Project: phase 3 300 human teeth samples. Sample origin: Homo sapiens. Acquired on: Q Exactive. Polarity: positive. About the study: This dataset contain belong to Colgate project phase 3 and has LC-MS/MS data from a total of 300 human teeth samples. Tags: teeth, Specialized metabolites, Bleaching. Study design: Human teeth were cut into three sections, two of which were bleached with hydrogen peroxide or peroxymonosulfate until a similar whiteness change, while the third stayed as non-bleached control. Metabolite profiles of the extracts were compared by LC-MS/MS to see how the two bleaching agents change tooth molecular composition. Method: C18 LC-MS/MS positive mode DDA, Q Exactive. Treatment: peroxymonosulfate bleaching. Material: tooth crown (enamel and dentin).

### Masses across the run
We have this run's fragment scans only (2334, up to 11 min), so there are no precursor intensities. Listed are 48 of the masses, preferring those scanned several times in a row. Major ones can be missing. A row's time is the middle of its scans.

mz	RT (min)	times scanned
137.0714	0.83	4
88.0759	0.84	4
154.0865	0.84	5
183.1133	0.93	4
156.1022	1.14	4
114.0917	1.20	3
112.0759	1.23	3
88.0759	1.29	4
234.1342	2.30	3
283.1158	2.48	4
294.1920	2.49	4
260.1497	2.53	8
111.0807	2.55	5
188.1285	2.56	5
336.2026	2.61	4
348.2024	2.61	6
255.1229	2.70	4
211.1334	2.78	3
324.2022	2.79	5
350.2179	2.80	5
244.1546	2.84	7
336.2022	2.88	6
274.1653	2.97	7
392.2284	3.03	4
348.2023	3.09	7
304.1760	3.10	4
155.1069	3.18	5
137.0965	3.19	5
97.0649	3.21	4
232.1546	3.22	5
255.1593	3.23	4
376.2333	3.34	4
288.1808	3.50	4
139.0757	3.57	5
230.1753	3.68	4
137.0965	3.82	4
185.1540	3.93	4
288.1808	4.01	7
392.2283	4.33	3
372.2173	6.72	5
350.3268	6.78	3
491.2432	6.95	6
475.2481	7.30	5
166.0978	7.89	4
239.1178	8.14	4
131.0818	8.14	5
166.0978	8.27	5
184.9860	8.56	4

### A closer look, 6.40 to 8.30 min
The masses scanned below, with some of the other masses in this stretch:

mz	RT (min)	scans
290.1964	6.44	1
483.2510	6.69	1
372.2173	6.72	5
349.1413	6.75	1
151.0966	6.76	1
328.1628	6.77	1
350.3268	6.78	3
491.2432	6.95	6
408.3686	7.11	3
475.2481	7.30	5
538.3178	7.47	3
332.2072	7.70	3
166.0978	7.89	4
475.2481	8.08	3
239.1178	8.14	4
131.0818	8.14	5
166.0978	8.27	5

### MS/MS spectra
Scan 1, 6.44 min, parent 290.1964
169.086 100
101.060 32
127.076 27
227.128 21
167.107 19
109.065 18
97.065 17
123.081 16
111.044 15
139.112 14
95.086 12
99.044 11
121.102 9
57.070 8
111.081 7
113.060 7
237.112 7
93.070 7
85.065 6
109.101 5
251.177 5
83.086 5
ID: Assigned product ions: 227.128 C12H19O4+, 127.076 C7H11O2+, 109.065 C7H9O+, 101.060 C5H9O2+. C14H28NO5+; most likely C14H24O5 as [M+NH4]+. No structure assigned. Confidence 0.90.

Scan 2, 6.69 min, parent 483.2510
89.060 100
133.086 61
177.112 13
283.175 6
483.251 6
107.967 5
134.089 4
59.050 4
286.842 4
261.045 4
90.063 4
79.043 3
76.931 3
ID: C30H36NaO4+; most likely C30H36O4 as [M+Na]+. No structure assigned. Another ion of the same compound would help confirm this. Confidence 0.79.

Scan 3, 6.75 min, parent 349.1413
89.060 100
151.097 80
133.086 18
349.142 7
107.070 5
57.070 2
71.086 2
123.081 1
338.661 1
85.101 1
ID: C20H22NaO4+; most likely C20H22O4 as [M+Na]+. No structure assigned. Another ion of the same compound would help confirm this. Confidence 0.86.

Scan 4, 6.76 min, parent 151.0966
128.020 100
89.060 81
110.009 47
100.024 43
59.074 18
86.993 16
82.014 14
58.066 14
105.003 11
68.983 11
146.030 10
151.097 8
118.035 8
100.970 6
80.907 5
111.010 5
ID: Composition C6H15O4+; not identified further. Much of the strong signal is not assigned to this ion.

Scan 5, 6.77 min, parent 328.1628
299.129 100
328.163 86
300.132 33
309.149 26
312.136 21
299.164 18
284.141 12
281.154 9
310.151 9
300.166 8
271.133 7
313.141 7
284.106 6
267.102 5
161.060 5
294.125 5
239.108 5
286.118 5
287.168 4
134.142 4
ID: C20H23O4+; most likely C20H22O4 as [M+H]+. No structure assigned. What was isolated is the M+1 isotope of that ion. Confidence 0.84.

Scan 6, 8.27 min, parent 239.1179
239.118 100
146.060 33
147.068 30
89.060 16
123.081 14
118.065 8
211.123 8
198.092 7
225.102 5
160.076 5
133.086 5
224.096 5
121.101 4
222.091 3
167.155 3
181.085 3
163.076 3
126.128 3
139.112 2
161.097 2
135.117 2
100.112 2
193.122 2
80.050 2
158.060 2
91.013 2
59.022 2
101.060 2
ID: Neutral losses: CO to 211.123. C15H15N2O+; most likely C15H14N2O as [M+H]+. No structure assigned. A better scan would help confirm this. Confidence 0.81.
Candidates for C15H14N2O [M+H]+, with the chance of each:
0.08 1-methyl-3-(pyridin-4-ylmethyl)-3H-indol-2-one, CN1C(=O)C(Cc2ccncc2)c2ccccc21
0.03 1-methyl-3-(pyridin-3-ylmethyl)-3H-indol-2-one, CN1C(=O)C(Cc2cccnc2)c2ccccc21
0.89 none of these

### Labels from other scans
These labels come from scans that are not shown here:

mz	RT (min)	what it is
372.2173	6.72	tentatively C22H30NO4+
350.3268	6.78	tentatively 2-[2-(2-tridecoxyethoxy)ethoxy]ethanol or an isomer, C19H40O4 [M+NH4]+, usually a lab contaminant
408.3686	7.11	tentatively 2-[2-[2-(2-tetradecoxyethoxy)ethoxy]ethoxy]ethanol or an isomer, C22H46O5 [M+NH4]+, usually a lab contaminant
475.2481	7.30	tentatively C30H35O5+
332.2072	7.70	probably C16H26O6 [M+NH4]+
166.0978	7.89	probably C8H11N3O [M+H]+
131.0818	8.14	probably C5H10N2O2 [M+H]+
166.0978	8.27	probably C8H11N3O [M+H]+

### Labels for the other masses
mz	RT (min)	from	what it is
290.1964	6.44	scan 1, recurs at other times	probably C14H24O5 [M+NH4]+ (perhaps background, or a peak's tail)
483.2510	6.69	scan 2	probably C30H36O4 [M+Na]+
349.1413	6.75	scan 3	probably C20H22O4 [M+Na]+
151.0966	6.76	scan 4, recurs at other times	probably C6H15O4+ (the spectrum may be mixed) (perhaps background, or a peak's tail)
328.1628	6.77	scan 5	perhaps an isotope peak of C20H23O4+
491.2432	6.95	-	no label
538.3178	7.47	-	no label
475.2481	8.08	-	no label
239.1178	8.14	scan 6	probably C15H14N2O [M+H]+